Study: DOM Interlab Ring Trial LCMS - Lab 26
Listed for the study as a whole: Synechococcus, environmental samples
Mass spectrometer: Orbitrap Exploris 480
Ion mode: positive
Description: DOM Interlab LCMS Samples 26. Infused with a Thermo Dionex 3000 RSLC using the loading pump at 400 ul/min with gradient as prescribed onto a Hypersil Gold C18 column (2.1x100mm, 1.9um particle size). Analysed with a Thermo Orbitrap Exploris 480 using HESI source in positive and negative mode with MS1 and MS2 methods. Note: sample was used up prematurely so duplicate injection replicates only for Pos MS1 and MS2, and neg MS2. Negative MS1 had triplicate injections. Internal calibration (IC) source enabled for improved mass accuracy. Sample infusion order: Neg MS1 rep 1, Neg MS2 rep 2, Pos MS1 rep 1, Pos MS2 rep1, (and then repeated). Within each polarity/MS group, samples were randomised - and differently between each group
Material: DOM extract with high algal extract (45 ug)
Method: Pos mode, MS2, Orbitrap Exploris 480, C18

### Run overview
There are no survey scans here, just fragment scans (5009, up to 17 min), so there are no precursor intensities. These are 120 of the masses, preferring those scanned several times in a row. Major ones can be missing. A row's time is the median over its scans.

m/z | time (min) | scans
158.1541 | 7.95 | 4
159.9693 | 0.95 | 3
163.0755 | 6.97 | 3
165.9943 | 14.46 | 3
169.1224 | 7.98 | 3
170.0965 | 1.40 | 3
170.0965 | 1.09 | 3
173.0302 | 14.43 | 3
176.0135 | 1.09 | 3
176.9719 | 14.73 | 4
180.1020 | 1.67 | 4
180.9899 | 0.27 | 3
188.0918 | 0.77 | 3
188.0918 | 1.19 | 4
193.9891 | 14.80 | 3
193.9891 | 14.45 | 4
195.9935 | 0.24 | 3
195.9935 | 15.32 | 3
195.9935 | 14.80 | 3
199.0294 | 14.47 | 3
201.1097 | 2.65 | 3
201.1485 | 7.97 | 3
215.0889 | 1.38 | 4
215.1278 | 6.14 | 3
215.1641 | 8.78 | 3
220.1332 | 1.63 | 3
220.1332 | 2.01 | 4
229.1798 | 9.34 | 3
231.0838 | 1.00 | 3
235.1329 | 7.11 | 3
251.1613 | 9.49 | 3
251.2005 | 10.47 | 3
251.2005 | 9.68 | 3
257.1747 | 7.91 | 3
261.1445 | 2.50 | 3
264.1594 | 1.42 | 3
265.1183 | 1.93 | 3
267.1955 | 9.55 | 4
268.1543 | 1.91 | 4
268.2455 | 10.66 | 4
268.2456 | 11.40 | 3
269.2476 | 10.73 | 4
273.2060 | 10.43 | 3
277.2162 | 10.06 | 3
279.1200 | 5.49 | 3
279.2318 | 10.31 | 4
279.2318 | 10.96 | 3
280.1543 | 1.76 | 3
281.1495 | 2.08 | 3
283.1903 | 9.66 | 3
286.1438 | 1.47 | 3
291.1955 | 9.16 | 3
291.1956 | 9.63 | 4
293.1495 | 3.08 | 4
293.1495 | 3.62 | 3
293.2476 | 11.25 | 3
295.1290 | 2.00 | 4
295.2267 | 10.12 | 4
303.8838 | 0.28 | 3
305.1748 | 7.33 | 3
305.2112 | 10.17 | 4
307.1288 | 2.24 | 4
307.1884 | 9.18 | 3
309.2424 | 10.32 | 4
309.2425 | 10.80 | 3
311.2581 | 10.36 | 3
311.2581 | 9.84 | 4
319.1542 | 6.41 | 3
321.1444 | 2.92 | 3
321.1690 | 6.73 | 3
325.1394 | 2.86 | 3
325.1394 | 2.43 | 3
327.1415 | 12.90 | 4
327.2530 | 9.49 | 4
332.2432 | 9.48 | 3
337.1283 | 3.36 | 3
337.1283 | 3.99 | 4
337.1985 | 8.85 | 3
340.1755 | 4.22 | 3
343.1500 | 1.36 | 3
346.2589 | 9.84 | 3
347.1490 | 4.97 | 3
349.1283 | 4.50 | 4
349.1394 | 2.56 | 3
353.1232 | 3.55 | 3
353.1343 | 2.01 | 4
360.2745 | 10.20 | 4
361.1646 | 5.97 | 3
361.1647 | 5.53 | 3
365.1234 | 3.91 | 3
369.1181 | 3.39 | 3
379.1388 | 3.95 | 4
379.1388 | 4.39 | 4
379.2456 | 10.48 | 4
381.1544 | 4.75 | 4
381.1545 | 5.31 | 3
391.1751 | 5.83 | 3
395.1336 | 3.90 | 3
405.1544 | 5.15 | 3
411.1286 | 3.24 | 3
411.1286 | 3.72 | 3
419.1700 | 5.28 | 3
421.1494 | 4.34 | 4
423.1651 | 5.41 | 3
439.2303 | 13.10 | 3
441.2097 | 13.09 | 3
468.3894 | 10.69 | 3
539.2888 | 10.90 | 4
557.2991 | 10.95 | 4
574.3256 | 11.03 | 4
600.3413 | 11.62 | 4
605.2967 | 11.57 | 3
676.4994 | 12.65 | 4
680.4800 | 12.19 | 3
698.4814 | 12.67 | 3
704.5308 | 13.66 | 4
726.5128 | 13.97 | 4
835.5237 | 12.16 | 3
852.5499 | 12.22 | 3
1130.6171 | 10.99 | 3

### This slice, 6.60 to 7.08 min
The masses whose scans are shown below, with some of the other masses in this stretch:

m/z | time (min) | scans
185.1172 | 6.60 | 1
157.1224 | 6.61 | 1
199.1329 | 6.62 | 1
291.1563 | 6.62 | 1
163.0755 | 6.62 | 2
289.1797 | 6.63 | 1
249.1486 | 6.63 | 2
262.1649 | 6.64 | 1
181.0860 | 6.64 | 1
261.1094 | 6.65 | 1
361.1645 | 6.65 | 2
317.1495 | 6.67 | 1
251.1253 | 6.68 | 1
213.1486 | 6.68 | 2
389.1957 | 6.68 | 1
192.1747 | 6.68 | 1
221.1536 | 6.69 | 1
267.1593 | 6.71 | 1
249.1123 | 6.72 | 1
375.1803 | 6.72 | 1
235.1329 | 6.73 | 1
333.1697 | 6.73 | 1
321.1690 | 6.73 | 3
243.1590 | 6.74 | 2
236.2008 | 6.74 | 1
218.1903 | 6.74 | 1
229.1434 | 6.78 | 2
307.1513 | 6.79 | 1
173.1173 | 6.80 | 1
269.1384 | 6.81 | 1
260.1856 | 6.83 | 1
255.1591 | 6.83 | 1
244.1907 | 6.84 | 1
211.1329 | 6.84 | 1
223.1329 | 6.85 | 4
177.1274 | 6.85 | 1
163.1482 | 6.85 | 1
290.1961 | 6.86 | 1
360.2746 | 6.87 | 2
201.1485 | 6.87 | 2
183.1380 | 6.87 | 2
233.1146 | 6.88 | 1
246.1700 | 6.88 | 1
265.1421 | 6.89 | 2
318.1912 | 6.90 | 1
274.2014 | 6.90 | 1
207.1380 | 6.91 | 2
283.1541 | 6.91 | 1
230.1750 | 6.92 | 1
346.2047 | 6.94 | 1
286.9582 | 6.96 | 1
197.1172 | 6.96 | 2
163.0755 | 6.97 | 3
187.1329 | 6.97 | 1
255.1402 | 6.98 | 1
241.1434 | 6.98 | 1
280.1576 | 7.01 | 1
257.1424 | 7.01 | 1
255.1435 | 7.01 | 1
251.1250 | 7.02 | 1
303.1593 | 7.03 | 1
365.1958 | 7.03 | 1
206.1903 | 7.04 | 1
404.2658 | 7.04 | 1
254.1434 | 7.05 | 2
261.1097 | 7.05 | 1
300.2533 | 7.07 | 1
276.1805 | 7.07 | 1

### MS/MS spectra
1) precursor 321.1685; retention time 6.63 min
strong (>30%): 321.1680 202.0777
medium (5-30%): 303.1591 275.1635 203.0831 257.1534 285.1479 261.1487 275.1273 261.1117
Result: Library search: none. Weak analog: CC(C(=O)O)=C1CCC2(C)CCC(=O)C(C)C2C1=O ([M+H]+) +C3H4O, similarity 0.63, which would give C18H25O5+. No formula scored well. Mass differences fit H2O to 303.1591, 2 H2O to 285.1479, CH2O2 to 275.1635, CH2O2 + H2O to 257.1534.

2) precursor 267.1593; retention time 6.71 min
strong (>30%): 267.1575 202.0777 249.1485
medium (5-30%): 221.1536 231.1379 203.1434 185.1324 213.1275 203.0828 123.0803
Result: Ion C15H23O4+, likely [M+H]+ of C15H22O4; structure open. Confidence 0.71.
Peaks: 185.1324: C14H17+; 203.1434: C14H19O+ loss of CH2O2 + H2O; 213.1275: C15H17O+ loss of 3 H2O; 221.1536: C14H21O2+ loss of CH2O2; 231.1379: C15H19O2+ loss of 2 H2O; 249.1485: C15H21O3+ loss of H2O; 267.1575: precursor
Structure candidates for C15H22O4 [M+H]+, most likely first: 0.08 CC1=COC2OC3(C)CCC4C(C)CCC1C24OO3; 0.04 Deoxyartemisinin, CC1CCC2C(C)C(=O)OC3OC4(C)CCC1C32O4; 0.88 not listed

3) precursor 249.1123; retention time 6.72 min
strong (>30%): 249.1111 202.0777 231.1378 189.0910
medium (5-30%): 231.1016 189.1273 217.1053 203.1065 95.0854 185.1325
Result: Ion formula probably C14H17O4+. Confidence 0.57.
Peaks: 95.0854: C7H11+; 189.0910: C12H13O2+ loss of C2H4O2; 203.1065: C13H15O2+ loss of CH2O2; 231.1016: C14H15O3+ loss of H2O; 249.1111: precursor
Structure candidates for C14H16O4 [M+H]+, most likely first: 0.10 Dykellic acid, C=C1C=C(CCC(=O)O)C(=O)OC1C=CC=CC; 0.03 Gelastatin B, CC=CC=CC=C1C=C(CCC(=O)O)C(=O)OC1; 0.87 not listed

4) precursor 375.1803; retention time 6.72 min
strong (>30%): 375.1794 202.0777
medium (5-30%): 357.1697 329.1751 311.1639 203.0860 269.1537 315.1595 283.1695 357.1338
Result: The ion is C21H27O6+. Confidence 0.99.
Peaks: 269.1537: C18H21O2+; 283.1695: C19H23O2+ loss of C2H4O4; 311.1639: C20H23O3+ loss of CH2O2 + H2O; 315.1595: C19H23O4+ loss of C2H4O2; 329.1751: C20H25O4+ loss of CH2O2; 357.1697: C21H25O5+ loss of H2O; 375.1794: precursor

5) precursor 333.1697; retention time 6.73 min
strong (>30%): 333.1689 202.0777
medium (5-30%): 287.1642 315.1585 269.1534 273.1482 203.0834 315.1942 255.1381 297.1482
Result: The ion is C19H25O5+. Confidence 0.99.
Peaks: 255.1381: C17H19O2+ loss of C2H6O3; 269.1534: C18H21O2+ loss of CH2O2 + H2O; 273.1482: C17H21O3+ loss of C2H4O2; 287.1642: C18H23O3+ loss of CH2O2; 297.1482: C19H21O3+ loss of 2 H2O; 315.1585: C19H23O4+ loss of H2O; 333.1689: precursor

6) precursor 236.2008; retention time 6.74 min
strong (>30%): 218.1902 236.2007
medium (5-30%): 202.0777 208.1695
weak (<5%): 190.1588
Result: Ion C15H26NO+, likely [M+H]+ of C15H25NO; structure open. Confidence 0.74.
Peaks: 208.1695: C13H22NO+ loss of C2H4; 218.1902: C15H24N+ loss of H2O; 236.2007: precursor

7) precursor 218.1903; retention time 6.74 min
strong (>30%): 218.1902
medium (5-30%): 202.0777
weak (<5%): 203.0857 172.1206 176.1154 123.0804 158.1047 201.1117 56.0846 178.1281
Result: Comes out with scan 6, and the two masses fit one molecule, C15H25NO, as [M+H]+ there and [M+H-H2O]+ here. So this ion is probably C15H24N+.

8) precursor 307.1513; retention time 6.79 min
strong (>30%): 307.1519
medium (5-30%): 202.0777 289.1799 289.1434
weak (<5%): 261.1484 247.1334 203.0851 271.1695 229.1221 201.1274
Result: The ion is C15H24NaO5+. Another ion of the same compound would help confirm this.

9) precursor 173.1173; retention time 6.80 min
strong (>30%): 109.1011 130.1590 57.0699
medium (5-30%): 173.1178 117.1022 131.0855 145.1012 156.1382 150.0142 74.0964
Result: The ion is C9H17O3+. May be an in-source fragment.

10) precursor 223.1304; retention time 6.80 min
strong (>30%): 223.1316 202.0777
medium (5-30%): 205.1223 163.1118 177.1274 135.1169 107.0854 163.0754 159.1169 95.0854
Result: Ion C11H20NaO3+, likely [M+Na]+ of C11H20O3; structure open. Another ion of the same compound would help confirm this. Confidence 0.83.
Peaks: 95.0854: C7H11+; 107.0854: C8H11+; 135.1169: C10H15+; 163.1118: C11H15O+; 223.1316: precursor

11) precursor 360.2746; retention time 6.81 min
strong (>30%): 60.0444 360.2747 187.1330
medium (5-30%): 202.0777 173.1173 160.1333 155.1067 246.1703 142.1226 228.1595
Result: Ion C19H38NO5+, likely [M+H]+ of C19H37NO5; structure open. A better scan would help confirm this. Confidence 0.80.
Peaks: 60.0444: C2H6NO+; 142.1226: C8H16NO+; 155.1067: C9H15O2+; 160.1333: C8H18NO2+; 173.1173: C9H17O3+; 187.1330: C10H19O3+; 228.1595: C12H22NO3+; 246.1703: C12H24NO4+; 360.2747: precursor

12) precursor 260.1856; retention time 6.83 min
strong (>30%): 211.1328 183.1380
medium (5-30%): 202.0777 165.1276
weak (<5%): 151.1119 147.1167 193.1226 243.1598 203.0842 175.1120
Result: The ion is C13H26NO4+. Confidence 1.00.
Peaks: 147.1167: C11H15+; 151.1119: C10H15O+; 165.1276: C11H17O+; 183.1380: C11H19O2+ loss of C2H7NO2; 211.1328: C12H19O3+

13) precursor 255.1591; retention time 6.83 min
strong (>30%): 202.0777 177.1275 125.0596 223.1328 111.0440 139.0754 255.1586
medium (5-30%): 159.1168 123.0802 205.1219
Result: Ion C14H23O4+, likely [M+H]+ of C14H22O4; structure open. Confidence 0.86.
Peaks: 111.0440: C6H7O2+; 125.0596: C7H9O2+; 139.0754: C8H11O2+; 159.1168: C12H15+; 177.1275: C12H17O+ loss of C2H6O3; 205.1219: C13H17O2+; 223.1328: C13H19O3+ loss of CH4O; 255.1586: precursor

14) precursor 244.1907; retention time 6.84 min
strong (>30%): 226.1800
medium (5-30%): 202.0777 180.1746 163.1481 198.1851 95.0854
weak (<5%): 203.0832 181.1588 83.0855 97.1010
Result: Ion C13H26NO3+, likely [M+H]+ of C13H25NO3; structure open. Confidence 0.96. Likely class: Fatty Acyls.
Peaks: 83.0855: C6H11+; 95.0854: C7H11+; 163.1481: C12H19+; 180.1746: C12H22N+ loss of CH2O2 + H2O; 181.1588: C12H21O+ loss of CH5NO2; 198.1851: C12H24NO+ loss of CH2O2; 226.1800: C13H24NO2+ loss of H2O
Structure candidates for C13H25NO3 [M+H]+, most likely first: 0.21 13-amino-13-oxotridecanoic acid, NC(=O)CCCCCCCCCCCC(=O)O (in silico); 0.79 not listed

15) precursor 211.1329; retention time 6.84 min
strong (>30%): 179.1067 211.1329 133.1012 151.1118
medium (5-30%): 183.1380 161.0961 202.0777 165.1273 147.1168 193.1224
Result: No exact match. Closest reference: Methyl jasmonate, CCC=CCC1C(=O)CCC1CC(=O)OC ([M+H]+ 225.1485), shifted by -14.0157 (-CH2). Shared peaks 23, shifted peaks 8. Formula C12H18O3, [M+H]+. Suggests one CH2 fewer (demethylated form or lower homolog). The formula is firmer than the structure.
Peaks: 133.1012: C10H13+ loss of C2H6O3; 147.1168: C11H15+ loss of CH2O2 + H2O; 151.1118: C10H15O+ loss of C2H4O2; 161.0961: C11H13O+; 165.1273: C11H17O+ loss of CH2O2; 179.1067: C11H15O2+ loss of CH4O; 193.1224: C12H17O2+ loss of H2O; 211.1329: precursor

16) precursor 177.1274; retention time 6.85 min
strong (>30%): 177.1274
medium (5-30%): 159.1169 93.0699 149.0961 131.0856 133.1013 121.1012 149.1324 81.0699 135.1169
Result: The ion is C12H17O+. Confidence 1.00.
Peaks: 81.0699: C6H9+ loss of C6H8O; 93.0699: C7H9+ loss of C5H8O; 131.0856: C10H11+ loss of C2H6O; 133.1013: C10H13+ loss of C2H4O; 135.1169: C10H15+ loss of C2H2O; 149.0961: C10H13O+ loss of C2H4; 149.1324: C11H17+ loss of CO; 159.1169: C12H15+ loss of H2O; 177.1274: precursor

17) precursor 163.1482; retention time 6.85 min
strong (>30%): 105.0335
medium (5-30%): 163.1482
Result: The ion is C12H19+. A better scan would help confirm this. Much of the strong signal is not assigned to this ion.

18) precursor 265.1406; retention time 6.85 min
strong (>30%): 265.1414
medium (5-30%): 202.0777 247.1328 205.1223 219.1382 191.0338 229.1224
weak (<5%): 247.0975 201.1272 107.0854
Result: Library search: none. No formula scored well. By mass alone: 107.0854 C8H11+.

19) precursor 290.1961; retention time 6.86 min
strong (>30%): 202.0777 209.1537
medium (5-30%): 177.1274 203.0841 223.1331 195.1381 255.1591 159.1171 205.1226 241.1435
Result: Ion formula probably C14H28NO5+. Confidence 0.56.
Peaks: 159.1171: C12H15+; 177.1274: C12H17O+; 195.1381: C12H19O2+; 205.1226: C13H17O2+; 209.1537: C13H21O2+; 223.1331: C13H19O3+; 241.1435: C13H21O4+; 255.1591: C14H23O4+ loss of H2O + NH3

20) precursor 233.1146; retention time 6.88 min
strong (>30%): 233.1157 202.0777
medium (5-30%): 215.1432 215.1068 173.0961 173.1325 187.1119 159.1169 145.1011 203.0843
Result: The ion is C12H18NaO3+. Another ion of the same compound would help confirm this.

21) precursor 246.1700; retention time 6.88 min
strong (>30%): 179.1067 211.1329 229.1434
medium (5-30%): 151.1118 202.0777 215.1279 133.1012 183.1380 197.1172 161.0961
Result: The ion is C12H24NO4+. Confidence 1.00.
Peaks: 133.1012: C10H13+; 151.1118: C10H15O+; 161.0961: C11H13O+; 179.1067: C11H15O2+; 183.1380: C11H19O2+ loss of CH5NO2; 197.1172: C11H17O3+; 211.1329: C12H19O3+ loss of H2O + NH3; 215.1279: C11H19O4+ loss of CH5N; 229.1434: C12H21O4+ loss of NH3

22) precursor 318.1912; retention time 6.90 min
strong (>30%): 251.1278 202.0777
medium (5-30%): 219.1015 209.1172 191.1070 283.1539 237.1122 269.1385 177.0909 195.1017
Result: Ion C15H28NO6+, likely [M+NH4]+ of C15H24O6; structure open. Confidence 0.95.
Peaks: 191.1070: C12H15O2+; 209.1172: C12H17O3+; 219.1015: C13H15O3+; 237.1122: C13H17O4+; 251.1278: C14H19O4+; 269.1385: C14H21O5+; 283.1539: C15H23O5+ loss of H2O + NH3

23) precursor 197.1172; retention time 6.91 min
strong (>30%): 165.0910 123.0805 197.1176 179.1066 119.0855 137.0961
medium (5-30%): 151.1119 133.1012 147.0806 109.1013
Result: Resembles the [M+H]+ spectrum of Methyl jasmonate (CCC=CCC1C(=O)CCC1CC(=O)OC, m/z 225.1485); the precursor differs by -C2H4. 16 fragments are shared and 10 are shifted. Formula C11H16O3, [M+H]+. The scaffold is a hypothesis.
Peaks: 109.1013: C8H13+ loss of C3H4O3; 119.0855: C9H11+ loss of C2H6O3; 133.1012: C10H13+ loss of CH2O2 + H2O; 137.0961: C9H13O+ loss of C2H4O2; 147.0806: C10H11O+; 151.1119: C10H15O+ loss of CH2O2; 165.0910: C10H13O2+ loss of CH4O; 179.1066: C11H15O2+ loss of H2O; 197.1176: precursor

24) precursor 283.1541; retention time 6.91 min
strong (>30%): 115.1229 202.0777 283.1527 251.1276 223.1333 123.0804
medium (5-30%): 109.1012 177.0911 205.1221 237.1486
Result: Ion formula probably C15H23O5+. Confidence 0.86.
Peaks: 109.1012: C8H13+; 177.0911: C11H13O2+; 205.1221: C13H17O2+ loss of C2H6O3; 223.1333: C13H19O3+ loss of C2H4O2; 237.1486: C14H21O3+ loss of CH2O2; 251.1276: C14H19O4+ loss of CH4O; 283.1527: precursor

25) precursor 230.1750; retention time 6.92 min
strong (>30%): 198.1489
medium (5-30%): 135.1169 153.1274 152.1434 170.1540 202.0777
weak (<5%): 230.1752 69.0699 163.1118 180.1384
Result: The ion is C12H24NO3+. Confidence 1.00. Likely class: Fatty Acyls.
Peaks: 69.0699: C5H9+; 135.1169: C10H15+; 152.1434: C10H18N+ loss of C2H6O3; 153.1274: C10H17O+ loss of C2H7NO2; 163.1118: C11H15O+; 170.1540: C10H20NO+ loss of C2H4O2; 198.1489: C11H20NO2+ loss of CH4O; 230.1752: precursor

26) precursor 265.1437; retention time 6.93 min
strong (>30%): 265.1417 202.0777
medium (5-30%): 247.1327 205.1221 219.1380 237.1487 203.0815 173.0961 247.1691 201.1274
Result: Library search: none. No formula scored well. Mass differences fit H2O to 247.1327, CO to 237.1487, CH2O2 to 219.1380, C2H4O2 to 205.1221.

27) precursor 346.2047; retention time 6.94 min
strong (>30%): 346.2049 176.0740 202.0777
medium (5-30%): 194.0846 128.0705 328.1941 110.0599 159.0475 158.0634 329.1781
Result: Ion formula probably C17H32NO4S+. Confidence 0.87.
Peaks: 110.0599: C6H8NO+; 128.0705: C6H10NO2+; 158.0634: C7H12NOS+; 159.0475: C7H11O2S+; 176.0740: C7H14NO2S+; 194.0846: C7H16NO3S+; 328.1941: C17H30NO3S+ loss of H2O; 329.1781: C17H29O4S+ loss of NH3; 346.2049: precursor

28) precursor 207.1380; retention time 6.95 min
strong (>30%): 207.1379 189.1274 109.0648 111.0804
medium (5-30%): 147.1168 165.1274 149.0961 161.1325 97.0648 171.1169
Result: The ion is C13H19O2+. Confidence 1.00.
Peaks: 97.0648: C6H9O+; 109.0648: C7H9O+ loss of C6H10O; 111.0804: C7H11O+ loss of C6H8O; 147.1168: C11H15+ loss of C2H4O2; 149.0961: C10H13O+ loss of C3H6O; 161.1325: C12H17+ loss of CH2O2; 165.1274: C11H17O+ loss of C2H2O; 171.1169: C13H15+ loss of 2 H2O; 189.1274: C13H17O+ loss of H2O; 207.1379: precursor

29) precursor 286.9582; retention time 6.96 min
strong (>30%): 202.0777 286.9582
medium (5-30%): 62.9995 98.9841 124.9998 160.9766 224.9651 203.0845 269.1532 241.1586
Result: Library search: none. No formula scored well.

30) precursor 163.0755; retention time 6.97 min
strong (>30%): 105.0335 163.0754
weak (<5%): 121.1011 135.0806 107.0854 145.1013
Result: The ion is C10H11O2+. Confidence 1.00.
Peaks: 105.0335: C7H5O+ loss of C3H6O; 163.0754: precursor

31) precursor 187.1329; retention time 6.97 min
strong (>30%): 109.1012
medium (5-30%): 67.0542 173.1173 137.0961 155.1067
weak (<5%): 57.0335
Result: Ion C10H19O3+, likely [M+H]+ of C10H18O3; structure open. Confidence 0.95.
Peaks: 67.0542: C5H7+; 109.1012: C8H13+ loss of C2H6O3; 137.0961: C9H13O+; 155.1067: C9H15O2+ loss of CH4O; 173.1173: C9H17O3+ loss of CH2
Structure candidates for C10H18O3 [M+H]+, most likely first: 0.33 Methyl 9-oxononanoate, COC(=O)CCCCCCCC=O; 0.67 not listed

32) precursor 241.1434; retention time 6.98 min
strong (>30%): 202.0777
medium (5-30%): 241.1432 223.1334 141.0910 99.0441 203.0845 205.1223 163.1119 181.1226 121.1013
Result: Ion C13H21O4+, likely [M+H]+ of C13H20O4; structure open. Confidence 0.87.
Peaks: 99.0441: C5H7O2+; 141.0910: C8H13O2+; 163.1119: C11H15O+ loss of C2H6O3; 181.1226: C11H17O2+ loss of C2H4O2; 205.1223: C13H17O2+ loss of 2 H2O; 223.1334: C13H19O3+ loss of H2O; 241.1432: precursor

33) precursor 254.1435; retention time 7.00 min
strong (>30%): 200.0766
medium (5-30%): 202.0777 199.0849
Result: The ion is C11H20N5S+. A better scan would help confirm this. Much of the strong signal is not assigned to this ion.

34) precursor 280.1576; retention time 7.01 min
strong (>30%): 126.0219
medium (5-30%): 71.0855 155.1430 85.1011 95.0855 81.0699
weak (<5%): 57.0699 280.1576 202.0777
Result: Ion C12H26NO4S+, likely [M+H]+ of C12H25NO4S; structure open. Confidence 0.98. Likely class: Fatty Acyls.
Peaks: 57.0699: C4H9+; 71.0855: C5H11+; 81.0699: C6H9+; 85.1011: C6H13+; 95.0855: C7H11+; 126.0219: C2H8NO3S+; 155.1430: C10H19O+; 280.1576: precursor

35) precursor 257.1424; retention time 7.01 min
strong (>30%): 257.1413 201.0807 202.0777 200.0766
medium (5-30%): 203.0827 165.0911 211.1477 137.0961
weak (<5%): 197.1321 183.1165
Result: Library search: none. No formula scored well. Mass differences fit C4H8 to 201.0807. By mass alone: 137.0961 C9H13O+.

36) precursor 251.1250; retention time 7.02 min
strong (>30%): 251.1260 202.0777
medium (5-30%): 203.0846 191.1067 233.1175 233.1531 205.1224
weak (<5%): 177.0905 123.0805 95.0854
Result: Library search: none. No formula scored well. By mass alone: 95.0854 C7H11+.

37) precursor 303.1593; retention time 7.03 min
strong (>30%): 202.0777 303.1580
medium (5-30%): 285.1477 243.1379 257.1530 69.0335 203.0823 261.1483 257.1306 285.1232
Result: The ion is C18H23O4+. Confidence 1.00.
Peaks: 69.0335: C4H5O+; 243.1379: C16H19O2+ loss of C2H4O2; 257.1530: C17H21O2+ loss of CH2O2; 261.1483: C16H21O3+ loss of C2H2O; 285.1477: C18H21O3+ loss of H2O; 303.1580: precursor

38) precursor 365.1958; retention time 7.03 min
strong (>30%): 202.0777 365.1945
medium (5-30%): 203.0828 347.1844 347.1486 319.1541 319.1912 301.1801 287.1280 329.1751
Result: Ion formula probably C20H29O6+. This spectrum alone may not be enough to confirm it.

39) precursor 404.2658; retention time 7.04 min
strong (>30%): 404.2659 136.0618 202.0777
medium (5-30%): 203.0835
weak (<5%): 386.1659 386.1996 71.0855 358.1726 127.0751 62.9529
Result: Ion C21H34N5O3+, likely [M+H]+ of C21H33N5O3; structure open. A better scan would help confirm this. Confidence 0.78.
Peaks: 136.0618: C5H6N5+; 404.2659: precursor
Structure candidates for C21H33N5O3 [M+H]+, most likely first: 0.16 O=C(O)CCCCCCCCCCCCCCC(=O)Nc1ncnc2nc[nH]c12 (in silico); 0.84 not listed

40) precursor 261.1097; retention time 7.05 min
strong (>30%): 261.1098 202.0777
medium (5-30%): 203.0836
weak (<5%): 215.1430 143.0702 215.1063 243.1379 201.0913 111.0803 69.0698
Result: The ion is C13H18NaO4+. Another ion of the same compound would help confirm this.

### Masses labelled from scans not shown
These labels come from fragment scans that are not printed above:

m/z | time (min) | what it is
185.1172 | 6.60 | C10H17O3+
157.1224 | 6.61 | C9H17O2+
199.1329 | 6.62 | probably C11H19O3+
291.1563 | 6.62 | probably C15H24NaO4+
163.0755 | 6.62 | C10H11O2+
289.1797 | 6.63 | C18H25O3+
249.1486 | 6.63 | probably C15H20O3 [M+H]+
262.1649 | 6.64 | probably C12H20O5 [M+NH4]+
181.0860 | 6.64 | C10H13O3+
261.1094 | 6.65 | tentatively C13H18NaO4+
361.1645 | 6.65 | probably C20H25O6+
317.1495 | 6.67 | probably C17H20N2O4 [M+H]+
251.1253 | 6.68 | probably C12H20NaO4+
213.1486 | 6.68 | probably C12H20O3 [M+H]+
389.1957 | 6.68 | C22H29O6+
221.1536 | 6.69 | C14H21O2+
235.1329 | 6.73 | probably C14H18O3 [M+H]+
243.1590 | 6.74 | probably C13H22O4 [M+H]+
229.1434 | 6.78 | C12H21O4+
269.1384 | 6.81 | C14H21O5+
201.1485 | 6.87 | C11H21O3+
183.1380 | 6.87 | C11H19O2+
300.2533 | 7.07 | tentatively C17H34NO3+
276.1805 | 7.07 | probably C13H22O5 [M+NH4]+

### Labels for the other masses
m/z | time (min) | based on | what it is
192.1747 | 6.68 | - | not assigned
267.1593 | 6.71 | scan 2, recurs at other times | probably C15H22O4 [M+H]+ (perhaps background, or a peak's tail)
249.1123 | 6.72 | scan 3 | tentatively C14H17O4+
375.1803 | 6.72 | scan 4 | C21H27O6+
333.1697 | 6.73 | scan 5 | C19H25O5+
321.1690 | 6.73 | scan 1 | not assigned
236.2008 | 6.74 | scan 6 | probably C15H25NO [M+H]+
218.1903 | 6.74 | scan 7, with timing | probably [M+H-H2O]+ of the molecule that gives 236.2008 (C15H25NO)
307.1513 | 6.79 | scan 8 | probably C15H24NaO5+
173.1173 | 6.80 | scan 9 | probably C9H17O3+
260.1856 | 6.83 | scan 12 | C13H26NO4+
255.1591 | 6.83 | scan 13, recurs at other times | probably C14H22O4 [M+H]+ (perhaps background, or a peak's tail)
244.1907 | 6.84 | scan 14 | probably C13H25NO3 [M+H]+
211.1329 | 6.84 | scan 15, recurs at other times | probably C12H18O3 [M+H]+ (perhaps background, or a peak's tail)
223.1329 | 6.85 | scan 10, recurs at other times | probably C11H20O3 [M+Na]+ (perhaps background, or a peak's tail)
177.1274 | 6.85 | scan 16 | C12H17O+
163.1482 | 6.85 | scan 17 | probably C12H19+ (the spectrum may be mixed)
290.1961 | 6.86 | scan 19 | tentatively C14H28NO5+
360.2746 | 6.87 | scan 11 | probably C19H37NO5 [M+H]+
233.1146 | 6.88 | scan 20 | probably C12H18NaO3+
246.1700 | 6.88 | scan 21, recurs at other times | C12H24NO4+ (perhaps background, or a peak's tail)
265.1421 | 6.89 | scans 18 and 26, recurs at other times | not assigned (perhaps background, or a peak's tail)
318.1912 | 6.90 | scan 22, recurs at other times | probably C15H24O6 [M+NH4]+ (perhaps background, or a peak's tail)
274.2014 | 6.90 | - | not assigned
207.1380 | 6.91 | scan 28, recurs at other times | C13H19O2+ (perhaps background, or a peak's tail)
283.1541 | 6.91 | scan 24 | tentatively C15H23O5+
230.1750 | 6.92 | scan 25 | C12H24NO3+
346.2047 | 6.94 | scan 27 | tentatively C17H32NO4S+
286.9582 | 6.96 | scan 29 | not assigned
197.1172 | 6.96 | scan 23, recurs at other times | probably C11H16O3 [M+H]+ (perhaps background, or a peak's tail)
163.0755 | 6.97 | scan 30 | C10H11O2+
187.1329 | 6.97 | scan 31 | probably C10H18O3 [M+H]+
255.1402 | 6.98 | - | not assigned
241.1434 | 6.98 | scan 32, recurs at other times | probably C13H20O4 [M+H]+ (perhaps background, or a peak's tail)
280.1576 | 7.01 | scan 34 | probably C12H25NO4S [M+H]+
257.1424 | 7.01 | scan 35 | not assigned
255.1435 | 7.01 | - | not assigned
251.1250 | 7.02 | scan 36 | not assigned
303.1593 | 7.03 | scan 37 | C18H23O4+
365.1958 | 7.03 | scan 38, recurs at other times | tentatively C20H29O6+ (perhaps background, or a peak's tail)
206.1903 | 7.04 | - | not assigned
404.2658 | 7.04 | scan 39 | probably C21H33N5O3 [M+H]+
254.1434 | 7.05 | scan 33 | probably C11H20N5S+ (the spectrum may be mixed)
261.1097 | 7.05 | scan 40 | probably C13H18NaO4+

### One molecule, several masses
- At 6.74 min, 2 masses probably come from one molecule, C15H25NO: 236.2008 [M+H]+ and 218.1903 [M+H-H2O]+.